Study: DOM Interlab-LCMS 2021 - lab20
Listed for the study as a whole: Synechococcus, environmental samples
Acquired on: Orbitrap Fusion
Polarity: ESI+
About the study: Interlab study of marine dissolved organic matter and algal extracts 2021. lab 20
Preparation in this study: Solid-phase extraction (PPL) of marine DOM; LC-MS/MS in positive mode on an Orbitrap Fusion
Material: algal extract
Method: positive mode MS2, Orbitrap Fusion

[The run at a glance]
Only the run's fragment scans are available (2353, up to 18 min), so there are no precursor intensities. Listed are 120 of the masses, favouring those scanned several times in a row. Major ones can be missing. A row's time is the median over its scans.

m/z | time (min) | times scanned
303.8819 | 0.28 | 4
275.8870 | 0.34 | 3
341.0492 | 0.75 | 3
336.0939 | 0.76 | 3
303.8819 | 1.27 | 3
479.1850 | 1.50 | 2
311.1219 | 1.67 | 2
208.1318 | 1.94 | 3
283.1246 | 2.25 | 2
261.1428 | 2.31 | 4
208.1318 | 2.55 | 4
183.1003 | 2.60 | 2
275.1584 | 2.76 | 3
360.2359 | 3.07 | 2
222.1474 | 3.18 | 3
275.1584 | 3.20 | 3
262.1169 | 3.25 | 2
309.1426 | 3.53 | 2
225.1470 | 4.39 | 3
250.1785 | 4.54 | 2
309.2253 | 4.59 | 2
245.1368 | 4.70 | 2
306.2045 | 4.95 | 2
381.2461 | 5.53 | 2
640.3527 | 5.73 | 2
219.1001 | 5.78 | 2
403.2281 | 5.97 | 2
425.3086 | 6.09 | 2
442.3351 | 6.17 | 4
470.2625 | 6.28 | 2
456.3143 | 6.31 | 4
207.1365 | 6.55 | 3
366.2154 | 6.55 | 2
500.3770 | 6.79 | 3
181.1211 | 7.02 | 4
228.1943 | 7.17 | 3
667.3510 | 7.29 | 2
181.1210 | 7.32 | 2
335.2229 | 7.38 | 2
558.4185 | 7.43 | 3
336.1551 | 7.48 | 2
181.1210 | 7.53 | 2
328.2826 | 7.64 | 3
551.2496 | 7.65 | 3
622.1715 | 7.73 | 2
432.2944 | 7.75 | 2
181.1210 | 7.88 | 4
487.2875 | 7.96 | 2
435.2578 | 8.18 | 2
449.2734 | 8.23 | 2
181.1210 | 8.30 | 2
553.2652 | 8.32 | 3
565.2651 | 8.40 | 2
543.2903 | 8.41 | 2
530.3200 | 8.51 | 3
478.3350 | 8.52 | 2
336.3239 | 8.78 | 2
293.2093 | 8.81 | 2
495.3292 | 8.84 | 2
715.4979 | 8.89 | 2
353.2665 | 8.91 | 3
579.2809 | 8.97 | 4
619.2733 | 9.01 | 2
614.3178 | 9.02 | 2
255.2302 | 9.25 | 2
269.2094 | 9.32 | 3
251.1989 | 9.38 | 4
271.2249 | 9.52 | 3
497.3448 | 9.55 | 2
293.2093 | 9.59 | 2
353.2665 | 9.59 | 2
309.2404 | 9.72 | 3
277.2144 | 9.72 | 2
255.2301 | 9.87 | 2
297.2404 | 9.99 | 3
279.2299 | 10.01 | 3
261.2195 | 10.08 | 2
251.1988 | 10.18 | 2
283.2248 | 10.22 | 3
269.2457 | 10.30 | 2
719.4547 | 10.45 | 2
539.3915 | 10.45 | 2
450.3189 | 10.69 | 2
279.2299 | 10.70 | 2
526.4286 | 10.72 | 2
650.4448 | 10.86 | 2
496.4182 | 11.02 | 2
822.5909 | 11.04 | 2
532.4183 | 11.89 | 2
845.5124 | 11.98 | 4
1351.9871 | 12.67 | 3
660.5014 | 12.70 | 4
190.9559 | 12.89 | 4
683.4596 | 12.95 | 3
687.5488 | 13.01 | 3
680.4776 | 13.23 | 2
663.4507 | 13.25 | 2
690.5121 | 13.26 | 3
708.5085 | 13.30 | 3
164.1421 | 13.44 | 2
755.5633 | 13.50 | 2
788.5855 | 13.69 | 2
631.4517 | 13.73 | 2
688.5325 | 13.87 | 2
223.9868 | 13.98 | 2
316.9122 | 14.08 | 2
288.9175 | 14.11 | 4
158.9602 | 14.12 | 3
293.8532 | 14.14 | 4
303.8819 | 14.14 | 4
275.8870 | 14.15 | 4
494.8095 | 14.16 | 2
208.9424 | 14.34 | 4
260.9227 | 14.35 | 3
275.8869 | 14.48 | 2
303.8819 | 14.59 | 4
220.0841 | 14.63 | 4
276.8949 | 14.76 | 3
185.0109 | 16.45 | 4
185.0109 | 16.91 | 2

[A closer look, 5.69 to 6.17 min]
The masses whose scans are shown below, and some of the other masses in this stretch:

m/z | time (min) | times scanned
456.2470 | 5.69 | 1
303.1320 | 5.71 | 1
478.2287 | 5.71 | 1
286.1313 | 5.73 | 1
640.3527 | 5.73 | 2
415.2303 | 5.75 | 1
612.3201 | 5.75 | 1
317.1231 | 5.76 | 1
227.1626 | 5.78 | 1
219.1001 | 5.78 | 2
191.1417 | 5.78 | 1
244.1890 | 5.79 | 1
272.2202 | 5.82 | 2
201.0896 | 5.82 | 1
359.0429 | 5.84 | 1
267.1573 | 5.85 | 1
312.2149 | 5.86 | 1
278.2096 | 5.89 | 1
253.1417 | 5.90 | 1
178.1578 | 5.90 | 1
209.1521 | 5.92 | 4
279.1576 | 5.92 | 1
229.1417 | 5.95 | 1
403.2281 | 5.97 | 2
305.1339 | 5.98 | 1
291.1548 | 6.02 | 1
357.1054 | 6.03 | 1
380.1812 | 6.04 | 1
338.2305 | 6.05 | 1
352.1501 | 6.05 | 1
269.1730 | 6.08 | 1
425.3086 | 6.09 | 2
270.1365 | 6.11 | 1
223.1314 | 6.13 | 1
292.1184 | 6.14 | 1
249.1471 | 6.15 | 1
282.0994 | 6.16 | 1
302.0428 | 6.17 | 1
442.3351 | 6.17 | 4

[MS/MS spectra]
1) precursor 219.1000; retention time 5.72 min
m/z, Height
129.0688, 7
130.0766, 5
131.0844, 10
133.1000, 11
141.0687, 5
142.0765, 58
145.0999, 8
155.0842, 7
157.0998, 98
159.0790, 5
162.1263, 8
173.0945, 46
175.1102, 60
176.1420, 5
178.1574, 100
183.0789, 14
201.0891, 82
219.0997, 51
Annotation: The ion is C13H15O3+.
Peak assignments: m/z 219.0997 C13H15O3+ (precursor); m/z 201.0891 C13H13O2+ (loss of H2O); m/z 183.0789 C13H11O+ (loss of 2 H2O); m/z 175.1102 C12H15O+ (loss of CO2); m/z 173.0945 C12H13O+ (loss of CH2O2); m/z 159.0790 C11H11O+ (loss of C2H4O2); m/z 157.0998 C12H13+ (loss of CH2O3); m/z 155.0842 C12H11+ (loss of CH2O2 + H2O); m/z 145.0999 C11H13+ (loss of C2H2O3); m/z 142.0765 C11H10+•; m/z 141.0687 C11H9+ (loss of C2H6O3); m/z 133.1000 C10H13+ (loss of C3H2O3); m/z 131.0844 C10H11+ (loss of C3H4O3); m/z 129.0688 C10H9+ (loss of C3H6O3)

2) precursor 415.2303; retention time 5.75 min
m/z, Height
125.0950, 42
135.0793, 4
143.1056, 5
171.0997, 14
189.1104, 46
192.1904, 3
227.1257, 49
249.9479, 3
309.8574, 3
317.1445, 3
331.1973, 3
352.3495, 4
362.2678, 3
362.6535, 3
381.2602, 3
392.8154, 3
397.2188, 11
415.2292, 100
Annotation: The ion is C21H35O8+.
Peak assignments: m/z 415.2292 C21H35O8+ (precursor); m/z 397.2188 C21H33O7+ (loss of H2O); m/z 227.1257 C12H19O4+ (loss of C9H16O4); m/z 189.1104 C9H17O4+; m/z 171.0997 C9H15O3+; m/z 143.1056 C8H15O2+; m/z 135.0793 C9H11O+; m/z 125.0950 C8H13O+

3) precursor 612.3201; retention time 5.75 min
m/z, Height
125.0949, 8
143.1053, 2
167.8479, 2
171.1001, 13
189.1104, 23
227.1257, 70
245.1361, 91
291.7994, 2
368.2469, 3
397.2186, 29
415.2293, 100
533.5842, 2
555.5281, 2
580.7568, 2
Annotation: Best ion formula, uncertain: C27H50NO14+.
Peak assignments: m/z 415.2293 C21H35O8+ (loss of C6H15NO6); m/z 245.1361 C12H21O5+; m/z 227.1257 C12H19O4+; m/z 189.1104 C9H17O4+; m/z 171.1001 C9H15O3+; m/z 125.0949 C8H13O+

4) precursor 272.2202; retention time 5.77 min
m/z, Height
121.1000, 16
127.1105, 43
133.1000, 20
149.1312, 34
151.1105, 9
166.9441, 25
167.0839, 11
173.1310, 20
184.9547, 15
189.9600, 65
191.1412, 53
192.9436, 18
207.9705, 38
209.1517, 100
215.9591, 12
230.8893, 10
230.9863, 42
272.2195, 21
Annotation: C15H30NO3+; most likely C15H26O3 as [M+NH4]+. No structure assigned.
Peak assignments: m/z 272.2195 C15H30NO3+ (precursor); m/z 209.1517 C13H21O2+; m/z 191.1412 C13H19O+; m/z 173.1310 C13H17+; m/z 149.1312 C11H17+; m/z 133.1000 C10H13+; m/z 127.1105 C8H15O+ (loss of C7H15NO2); m/z 121.1000 C9H13+

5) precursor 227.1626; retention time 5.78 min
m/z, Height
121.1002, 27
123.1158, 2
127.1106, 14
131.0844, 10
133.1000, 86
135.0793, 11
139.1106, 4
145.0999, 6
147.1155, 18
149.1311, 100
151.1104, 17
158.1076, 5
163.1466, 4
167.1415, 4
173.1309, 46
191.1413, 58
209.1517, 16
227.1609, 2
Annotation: The ion is C13H23O3+.
Peak assignments: m/z 227.1609 C13H23O3+ (precursor); m/z 209.1517 C13H21O2+ (loss of H2O); m/z 191.1413 C13H19O+ (loss of 2 H2O); m/z 173.1309 C13H17+ (loss of 3 H2O); m/z 167.1415 C11H19O+ (loss of C2H4O2); m/z 151.1104 C10H15O+ (loss of C3H8O2); m/z 149.1311 C11H17+ (loss of C2H6O3); m/z 147.1155 C11H15+; m/z 145.0999 C11H13+; m/z 133.1000 C10H13+; m/z 131.0844 C10H11+; m/z 127.1106 C8H15O+ (loss of C5H8O2); m/z 121.1002 C9H13+ (loss of C4H10O3)

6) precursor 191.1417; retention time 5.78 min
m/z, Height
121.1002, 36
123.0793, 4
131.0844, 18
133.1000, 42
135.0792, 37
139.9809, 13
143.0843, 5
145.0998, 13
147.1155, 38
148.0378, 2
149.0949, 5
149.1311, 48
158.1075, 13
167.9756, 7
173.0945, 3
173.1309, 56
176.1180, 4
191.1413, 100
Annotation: The ion is C13H19O+.
Peak assignments: m/z 191.1413 C13H19O+ (precursor); m/z 173.1309 C13H17+ (loss of H2O); m/z 158.1075 C12H14+•; m/z 149.1311 C11H17+ (loss of C2H2O); m/z 149.0949 C10H13O+ (loss of C3H6); m/z 147.1155 C11H15+ (loss of C2H4O); m/z 145.0998 C11H13+ (loss of C2H6O); m/z 143.0843 C11H11+; m/z 135.0792 C9H11O+ (loss of C4H8); m/z 133.1000 C10H13+ (loss of C3H6O); m/z 131.0844 C10H11+ (loss of C3H8O); m/z 123.0793 C8H11O+ (loss of C5H8); m/z 121.1002 C9H13+ (loss of C4H6O)

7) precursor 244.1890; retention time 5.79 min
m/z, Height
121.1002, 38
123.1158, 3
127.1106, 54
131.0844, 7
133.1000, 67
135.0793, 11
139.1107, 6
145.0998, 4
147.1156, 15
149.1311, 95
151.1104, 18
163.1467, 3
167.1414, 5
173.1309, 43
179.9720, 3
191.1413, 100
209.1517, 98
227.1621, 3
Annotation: C13H26NO3+; most likely C13H22O3 as [M+NH4]+. No structure assigned.
Peak assignments: m/z 209.1517 C13H21O2+ (loss of H2O + NH3); m/z 191.1413 C13H19O+ (loss of 2 H2O + NH3); m/z 173.1309 C13H17+; m/z 167.1414 C11H19O+ (loss of C2H7NO2); m/z 151.1104 C10H15O+; m/z 149.1311 C11H17+; m/z 147.1156 C11H15+; m/z 145.0998 C11H13+; m/z 139.1107 C9H15O+ (loss of C4H11NO2); m/z 133.1000 C10H13+; m/z 131.0844 C10H11+; m/z 127.1106 C8H15O+ (loss of C5H11NO2); m/z 121.1002 C9H13+

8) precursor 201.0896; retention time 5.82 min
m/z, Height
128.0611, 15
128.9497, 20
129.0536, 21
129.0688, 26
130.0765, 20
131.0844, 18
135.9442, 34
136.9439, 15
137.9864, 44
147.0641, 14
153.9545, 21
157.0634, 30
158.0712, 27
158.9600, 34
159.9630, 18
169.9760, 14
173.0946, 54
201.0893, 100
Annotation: C13H13O2+; most likely C13H12O2 as [M+H]+. No structure assigned.

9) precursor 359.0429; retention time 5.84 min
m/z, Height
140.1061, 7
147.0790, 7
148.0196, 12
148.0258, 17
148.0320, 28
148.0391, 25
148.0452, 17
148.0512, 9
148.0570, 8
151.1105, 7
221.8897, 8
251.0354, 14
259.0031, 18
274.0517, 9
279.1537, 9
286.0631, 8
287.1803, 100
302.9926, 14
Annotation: By mass alone: 151.1105 C10H15O+, 140.1061 C8H14NO+.

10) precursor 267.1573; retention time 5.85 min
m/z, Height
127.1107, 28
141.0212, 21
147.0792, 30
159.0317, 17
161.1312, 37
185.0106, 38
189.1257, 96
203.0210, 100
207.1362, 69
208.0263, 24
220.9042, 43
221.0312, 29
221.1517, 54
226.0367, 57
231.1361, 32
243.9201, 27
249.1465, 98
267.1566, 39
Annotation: The ion is C15H23O4+.
Ranked candidates for C15H22O4 [M+H]+: 0.38 CC1=COC2OC3(C)CCC4C(C)CCC1C24OO3; 0.62 none of these
Peak assignments: m/z 267.1566 C15H23O4+ (precursor); m/z 249.1465 C15H21O3+ (loss of H2O); m/z 231.1361 C15H19O2+ (loss of 2 H2O); m/z 221.1517 C14H21O2+ (loss of CH2O2); m/z 207.1362 C13H19O2+ (loss of C2H4O2); m/z 189.1257 C13H17O+ (loss of C2H6O3); m/z 161.1312 C12H17+ (loss of C3H6O4); m/z 147.0792 C10H11O+ (loss of C5H12O3); m/z 127.1107 C8H15O+ (loss of C7H8O3)

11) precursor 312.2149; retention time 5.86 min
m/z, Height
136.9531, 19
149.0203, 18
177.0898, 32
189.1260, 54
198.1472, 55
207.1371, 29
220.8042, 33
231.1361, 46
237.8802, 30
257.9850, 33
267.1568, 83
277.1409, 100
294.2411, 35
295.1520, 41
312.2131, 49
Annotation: Best ion formula, uncertain: C17H30NO4+.

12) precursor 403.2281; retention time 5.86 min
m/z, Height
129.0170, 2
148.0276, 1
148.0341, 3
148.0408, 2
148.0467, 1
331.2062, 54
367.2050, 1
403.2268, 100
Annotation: Best ion formula, uncertain: C18H36NaO8+.
Peak assignments: m/z 403.2268 C18H36NaO8+ (precursor); m/z 331.2062 C15H32NaO6+ (loss of C3H4O2)

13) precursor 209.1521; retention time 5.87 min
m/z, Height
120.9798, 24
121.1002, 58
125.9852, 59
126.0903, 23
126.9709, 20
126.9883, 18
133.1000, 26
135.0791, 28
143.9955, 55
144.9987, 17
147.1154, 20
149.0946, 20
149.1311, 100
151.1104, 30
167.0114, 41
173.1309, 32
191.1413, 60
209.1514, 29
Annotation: The ion is C13H21O2+.
Ranked candidates for C13H20O2 [M+H]+: 0.32 CC(=O)C=CC12OC1(C)CCCC2(C)C; 0.05 Nectriatone C, CC(=O)C=CC1(C)C(C)CCC(=O)C1C; 0.63 none of these
Peak assignments: m/z 209.1514 C13H21O2+ (precursor); m/z 191.1413 C13H19O+ (loss of H2O); m/z 173.1309 C13H17+ (loss of 2 H2O); m/z 151.1104 C10H15O+ (loss of C3H6O); m/z 149.1311 C11H17+ (loss of C2H4O2); m/z 149.0946 C10H13O+ (loss of C3H8O); m/z 147.1154 C11H15+ (loss of C2H6O2); m/z 135.0791 C9H11O+ (loss of C4H10O); m/z 133.1000 C10H13+ (loss of C3H8O2); m/z 121.1002 C9H13+ (loss of C4H8O2)

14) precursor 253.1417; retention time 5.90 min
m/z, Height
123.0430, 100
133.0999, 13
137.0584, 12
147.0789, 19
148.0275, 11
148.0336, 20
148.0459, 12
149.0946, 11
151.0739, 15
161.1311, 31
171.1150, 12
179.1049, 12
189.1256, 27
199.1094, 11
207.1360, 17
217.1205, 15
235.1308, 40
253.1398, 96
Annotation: The ion is C14H21O4+. Possibly formed in the source.
Peak assignments: m/z 253.1398 C14H21O4+ (precursor); m/z 235.1308 C14H19O3+ (loss of H2O); m/z 217.1205 C14H17O2+ (loss of 2 H2O); m/z 207.1360 C13H19O2+ (loss of CH2O2); m/z 199.1094 C14H15O+ (loss of 3 H2O); m/z 189.1256 C13H17O+ (loss of CH2O2 + H2O); m/z 179.1049 C11H15O2+ (loss of C3H6O2); m/z 171.1150 C13H15+; m/z 161.1311 C12H17+ (loss of C2H4O4); m/z 151.0739 C9H11O2+ (loss of C5H10O2); m/z 149.0946 C10H13O+ (loss of C4H8O3); m/z 147.0789 C10H11O+ (loss of C4H10O3); m/z 137.0584 C8H9O2+ (loss of C6H12O2); m/z 133.0999 C10H13+ (loss of C4H8O4); m/z 123.0430 C7H7O2+ (loss of C7H14O2)

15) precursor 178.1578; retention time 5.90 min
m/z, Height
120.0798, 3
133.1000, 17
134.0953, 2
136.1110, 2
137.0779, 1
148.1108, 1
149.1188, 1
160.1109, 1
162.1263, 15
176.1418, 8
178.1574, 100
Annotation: C12H20N+; most likely C12H19N as [M+H]+. No structure assigned.
Ranked candidates for C12H19N [M+H]+: 0.31 2,6-Diisopropylaniline, CC(C)c1cccc(C(C)C)c1N; 0.69 none of these
Peak assignments: m/z 178.1574 C12H20N+ (precursor); m/z 162.1263 C11H16N+ (loss of CH4); m/z 148.1108 C10H14N+ (loss of C2H6); m/z 136.1110 C9H14N+ (loss of C3H6); m/z 134.0953 C9H12N+ (loss of C3H8); m/z 133.1000 C10H13+ (loss of C2H7N); m/z 120.0798 C8H10N+ (loss of C4H10)

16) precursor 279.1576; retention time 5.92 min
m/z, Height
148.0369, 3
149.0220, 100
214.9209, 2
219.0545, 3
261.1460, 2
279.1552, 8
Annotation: C16H23O4+; most likely C16H22O4 as [M+H]+. No structure assigned.
Ranked candidates for C16H22O4 [M+H]+: 0.07 Dibutyl phthalate, CCCCOC(=O)c1ccccc1C(=O)OCCCC; 0.03 Diisobutyl phthalate, CC(C)COC(=O)c1ccccc1C(=O)OCC(C)C; 0.90 none of these
Peak assignments: m/z 279.1552 C16H23O4+ (precursor); m/z 149.0220 C8H5O3+ (loss of C8H18O)

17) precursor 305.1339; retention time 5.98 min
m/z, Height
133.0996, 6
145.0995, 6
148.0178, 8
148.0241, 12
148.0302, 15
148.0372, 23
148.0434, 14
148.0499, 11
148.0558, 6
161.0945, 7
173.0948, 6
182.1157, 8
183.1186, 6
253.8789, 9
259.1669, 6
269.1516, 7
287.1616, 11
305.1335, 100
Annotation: Best ion formula, uncertain: C15H22NaO5+. This spectrum alone may not be enough to confirm it.

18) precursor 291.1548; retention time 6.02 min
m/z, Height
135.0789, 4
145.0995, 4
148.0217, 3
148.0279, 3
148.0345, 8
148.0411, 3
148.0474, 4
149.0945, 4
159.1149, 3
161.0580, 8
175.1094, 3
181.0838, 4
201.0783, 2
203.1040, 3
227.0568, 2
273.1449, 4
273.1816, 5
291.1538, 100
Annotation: The ion is C15H24NaO4+. This ion alone may not settle the call.
Peak assignments: m/z 291.1538 C15H24NaO4+ (precursor); m/z 203.1040 C13H15O2+; m/z 181.0838 C10H13O3+ (loss of C5H11NaO); m/z 175.1094 C12H15O+; m/z 159.1149 C12H15+; m/z 149.0945 C10H13O+ (loss of C5H11NaO3); m/z 145.0995 C11H13+; m/z 135.0789 C9H11O+ (loss of C6H13NaO3)

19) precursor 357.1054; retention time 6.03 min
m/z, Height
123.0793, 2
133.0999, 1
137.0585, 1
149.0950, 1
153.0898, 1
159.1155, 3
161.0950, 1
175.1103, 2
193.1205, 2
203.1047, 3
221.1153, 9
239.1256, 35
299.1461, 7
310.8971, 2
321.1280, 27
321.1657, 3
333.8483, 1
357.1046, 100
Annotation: Precursor loses HCl to 321.1280. By mass alone: 159.1155 C12H15+, 123.0793 C8H11O+.

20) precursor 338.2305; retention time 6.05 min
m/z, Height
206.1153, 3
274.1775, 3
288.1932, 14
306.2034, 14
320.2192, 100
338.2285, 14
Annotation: C19H32NO4+; most likely C19H31NO4 as [M+H]+. No structure assigned.
Ranked candidates for C19H31NO4 [M+H]+: 0.48 CCCCCC(O)C=Cc1ocnc1CCCCCCC(=O)OC; 0.03 COC1CCC2CC3N(C)CCC4(C(C)C(=O)CCC34O)C2C1O; 0.49 none of these
Peak assignments: m/z 338.2285 C19H32NO4+ (precursor); m/z 320.2192 C19H30NO3+ (loss of H2O); m/z 306.2034 C18H28NO3+ (loss of CH4O); m/z 288.1932 C18H26NO2+

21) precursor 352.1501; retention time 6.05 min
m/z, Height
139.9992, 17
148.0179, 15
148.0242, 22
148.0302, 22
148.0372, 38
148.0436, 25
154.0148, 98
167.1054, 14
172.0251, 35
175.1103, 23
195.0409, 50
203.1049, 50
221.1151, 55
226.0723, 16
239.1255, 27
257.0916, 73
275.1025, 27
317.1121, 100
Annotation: Precursor loses H2O + NH3 to 317.1121. By mass alone: 167.1054 C10H15O2+.

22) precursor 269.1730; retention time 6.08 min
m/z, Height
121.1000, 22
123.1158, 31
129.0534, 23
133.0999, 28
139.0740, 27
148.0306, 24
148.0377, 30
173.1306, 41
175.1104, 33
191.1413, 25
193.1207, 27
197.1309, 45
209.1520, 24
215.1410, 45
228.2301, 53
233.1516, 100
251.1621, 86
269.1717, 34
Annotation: The ion is C15H25O4+.
Peak assignments: m/z 269.1717 C15H25O4+ (precursor); m/z 251.1621 C15H23O3+ (loss of H2O); m/z 233.1516 C15H21O2+ (loss of 2 H2O); m/z 215.1410 C15H19O+ (loss of 3 H2O); m/z 209.1520 C13H21O2+ (loss of C2H4O2); m/z 197.1309 C15H17+; m/z 193.1207 C12H17O2+ (loss of C3H8O2); m/z 191.1413 C13H19O+ (loss of C2H6O3); m/z 175.1104 C12H15O+; m/z 173.1306 C13H17+; m/z 139.0740 C8H11O2+ (loss of C7H14O2); m/z 133.0999 C10H13+ (loss of C5H12O4); m/z 129.0534 C6H9O3+ (loss of C9H16O); m/z 123.1158 C9H15+ (loss of C6H10O4); m/z 121.1000 C9H13+ (loss of C6H12O4)

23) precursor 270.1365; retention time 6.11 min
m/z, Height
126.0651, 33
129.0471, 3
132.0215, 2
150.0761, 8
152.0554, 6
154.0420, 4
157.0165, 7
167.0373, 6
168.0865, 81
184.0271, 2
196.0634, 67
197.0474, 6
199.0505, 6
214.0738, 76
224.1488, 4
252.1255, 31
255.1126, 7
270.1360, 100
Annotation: C11H20N5OS+; most likely C11H19N5OS as [M+H]+. No structure assigned.
Ranked candidates for C11H19N5OS [M+H]+: 0.49 CS(=O)c1nc(NC2CC2)nc(NC(C)(C)C)n1; 0.51 none of these
Peak assignments: m/z 270.1360 C11H20N5OS+ (precursor); m/z 252.1255 C11H18N5S+ (loss of H2O); m/z 224.1488 C10H18N5O+ (loss of CH2S); m/z 214.0738 C7H12N5OS+ (loss of C4H8); m/z 197.0474 C7H9N4OS+ (loss of C4H11N); m/z 196.0634 C7H10N5S+ (loss of C4H10O); m/z 168.0865 C6H10N5O+ (loss of C5H10S); m/z 167.0373 C6H7N4S+ (loss of C5H13NO); m/z 157.0165 C4H5N4OS+ (loss of C7H15N); m/z 154.0420 C6H8N3S+ (loss of C5H12N2O); m/z 152.0554 C5H6N5O+ (loss of C6H14S); m/z 150.0761 C6H8N5+ (loss of C5H12OS); m/z 126.0651 C5H8N3O+ (loss of C6H12N2S)

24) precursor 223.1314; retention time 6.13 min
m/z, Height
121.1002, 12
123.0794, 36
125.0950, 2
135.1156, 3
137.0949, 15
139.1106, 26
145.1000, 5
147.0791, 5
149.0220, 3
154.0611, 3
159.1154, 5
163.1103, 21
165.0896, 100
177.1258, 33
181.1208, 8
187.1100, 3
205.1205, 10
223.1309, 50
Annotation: The ion is C13H19O3+.
Peak assignments: m/z 223.1309 C13H19O3+ (precursor); m/z 205.1205 C13H17O2+ (loss of H2O); m/z 181.1208 C11H17O2+ (loss of C2H2O); m/z 177.1258 C12H17O+ (loss of CH2O2); m/z 165.0896 C10H13O2+ (loss of C3H6O); m/z 163.1103 C11H15O+ (loss of C2H4O2); m/z 159.1154 C12H15+ (loss of CH2O2 + H2O); m/z 147.0791 C10H11O+ (loss of C3H8O2); m/z 145.1000 C11H13+ (loss of C2H6O3); m/z 139.1106 C9H15O+ (loss of C4H4O2); m/z 137.0949 C9H13O+ (loss of C4H6O2); m/z 123.0794 C8H11O+ (loss of C5H8O2); m/z 121.1002 C9H13+ (loss of C4H6O3)

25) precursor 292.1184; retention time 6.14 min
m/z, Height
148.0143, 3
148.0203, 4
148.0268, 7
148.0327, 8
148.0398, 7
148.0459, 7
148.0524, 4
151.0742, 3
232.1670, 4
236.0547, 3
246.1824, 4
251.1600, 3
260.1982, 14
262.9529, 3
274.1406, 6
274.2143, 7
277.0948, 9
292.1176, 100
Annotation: Elutes with scan 23, and the two masses fit one molecule, C11H19N5OS, as [M+H]+ there and [M+Na]+ here. So this ion is probably C11H19N5NaOS+.

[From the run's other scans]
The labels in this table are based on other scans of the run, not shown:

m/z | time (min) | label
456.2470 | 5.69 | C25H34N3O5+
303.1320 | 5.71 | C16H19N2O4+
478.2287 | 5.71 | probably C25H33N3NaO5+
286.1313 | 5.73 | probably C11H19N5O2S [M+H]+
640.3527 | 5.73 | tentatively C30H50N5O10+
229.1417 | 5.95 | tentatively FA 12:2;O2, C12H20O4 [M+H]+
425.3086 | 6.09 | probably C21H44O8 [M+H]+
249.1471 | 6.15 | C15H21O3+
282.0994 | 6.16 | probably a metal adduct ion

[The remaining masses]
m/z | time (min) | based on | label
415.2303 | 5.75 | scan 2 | C21H35O8+
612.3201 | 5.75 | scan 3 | tentatively C27H50NO14+
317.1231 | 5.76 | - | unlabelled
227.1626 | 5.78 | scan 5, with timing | probably [M+H]+ of the molecule that gives 244.1890 (C13H22O3)
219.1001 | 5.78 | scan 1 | C13H15O3+
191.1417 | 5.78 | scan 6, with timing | probably [M+H-2H2O]+ of the molecule that gives 244.1890 (C13H22O3)
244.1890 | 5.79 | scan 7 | probably C13H22O3 [M+NH4]+
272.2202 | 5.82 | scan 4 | probably C15H26O3 [M+NH4]+
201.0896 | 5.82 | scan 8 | probably C13H12O2 [M+H]+
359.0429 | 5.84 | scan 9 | unlabelled
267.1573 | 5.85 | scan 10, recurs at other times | C15H23O4+ (perhaps background, or a peak's tail)
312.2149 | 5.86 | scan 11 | tentatively C17H30NO4+
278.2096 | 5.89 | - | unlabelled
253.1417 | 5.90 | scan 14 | C14H21O4+
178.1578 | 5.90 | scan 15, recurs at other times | probably C12H19N [M+H]+ (perhaps background, or a peak's tail)
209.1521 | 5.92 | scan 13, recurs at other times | C13H21O2+ (perhaps background, or a peak's tail)
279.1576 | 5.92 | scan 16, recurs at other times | probably C16H22O4 [M+H]+ (perhaps background, or a peak's tail)
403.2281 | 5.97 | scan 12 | tentatively C18H36NaO8+
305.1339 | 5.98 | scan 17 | tentatively C15H22NaO5+
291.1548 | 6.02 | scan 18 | probably C15H24NaO4+
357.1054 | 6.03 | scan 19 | unlabelled
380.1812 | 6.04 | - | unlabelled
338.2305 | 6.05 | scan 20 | probably C19H31NO4 [M+H]+
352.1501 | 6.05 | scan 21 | unlabelled
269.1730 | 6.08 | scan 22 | C15H25O4+
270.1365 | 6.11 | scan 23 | probably C11H19N5OS [M+H]+
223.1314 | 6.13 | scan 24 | C13H19O3+
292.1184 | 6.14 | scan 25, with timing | probably [M+Na]+ of the molecule that gives 270.1365 (C11H19N5OS)
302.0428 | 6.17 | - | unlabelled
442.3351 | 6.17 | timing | probably [M+NH4]+ of the molecule that gives 425.3086 (C21H44O8)

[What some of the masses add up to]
- At 5.79 min, 3 masses probably come from one molecule, C13H22O3: 244.1890 [M+NH4]+, 227.1626 [M+H]+ and 191.1417 [M+H-2H2O]+.
- At 6.09 min, 2 masses probably come from one molecule, C21H44O8: 425.3086 [M+H]+ and 442.3351 [M+NH4]+.
- At 6.11 min, 2 masses probably come from one molecule, C11H19N5OS: 270.1365 [M+H]+ and 292.1184 [M+Na]+.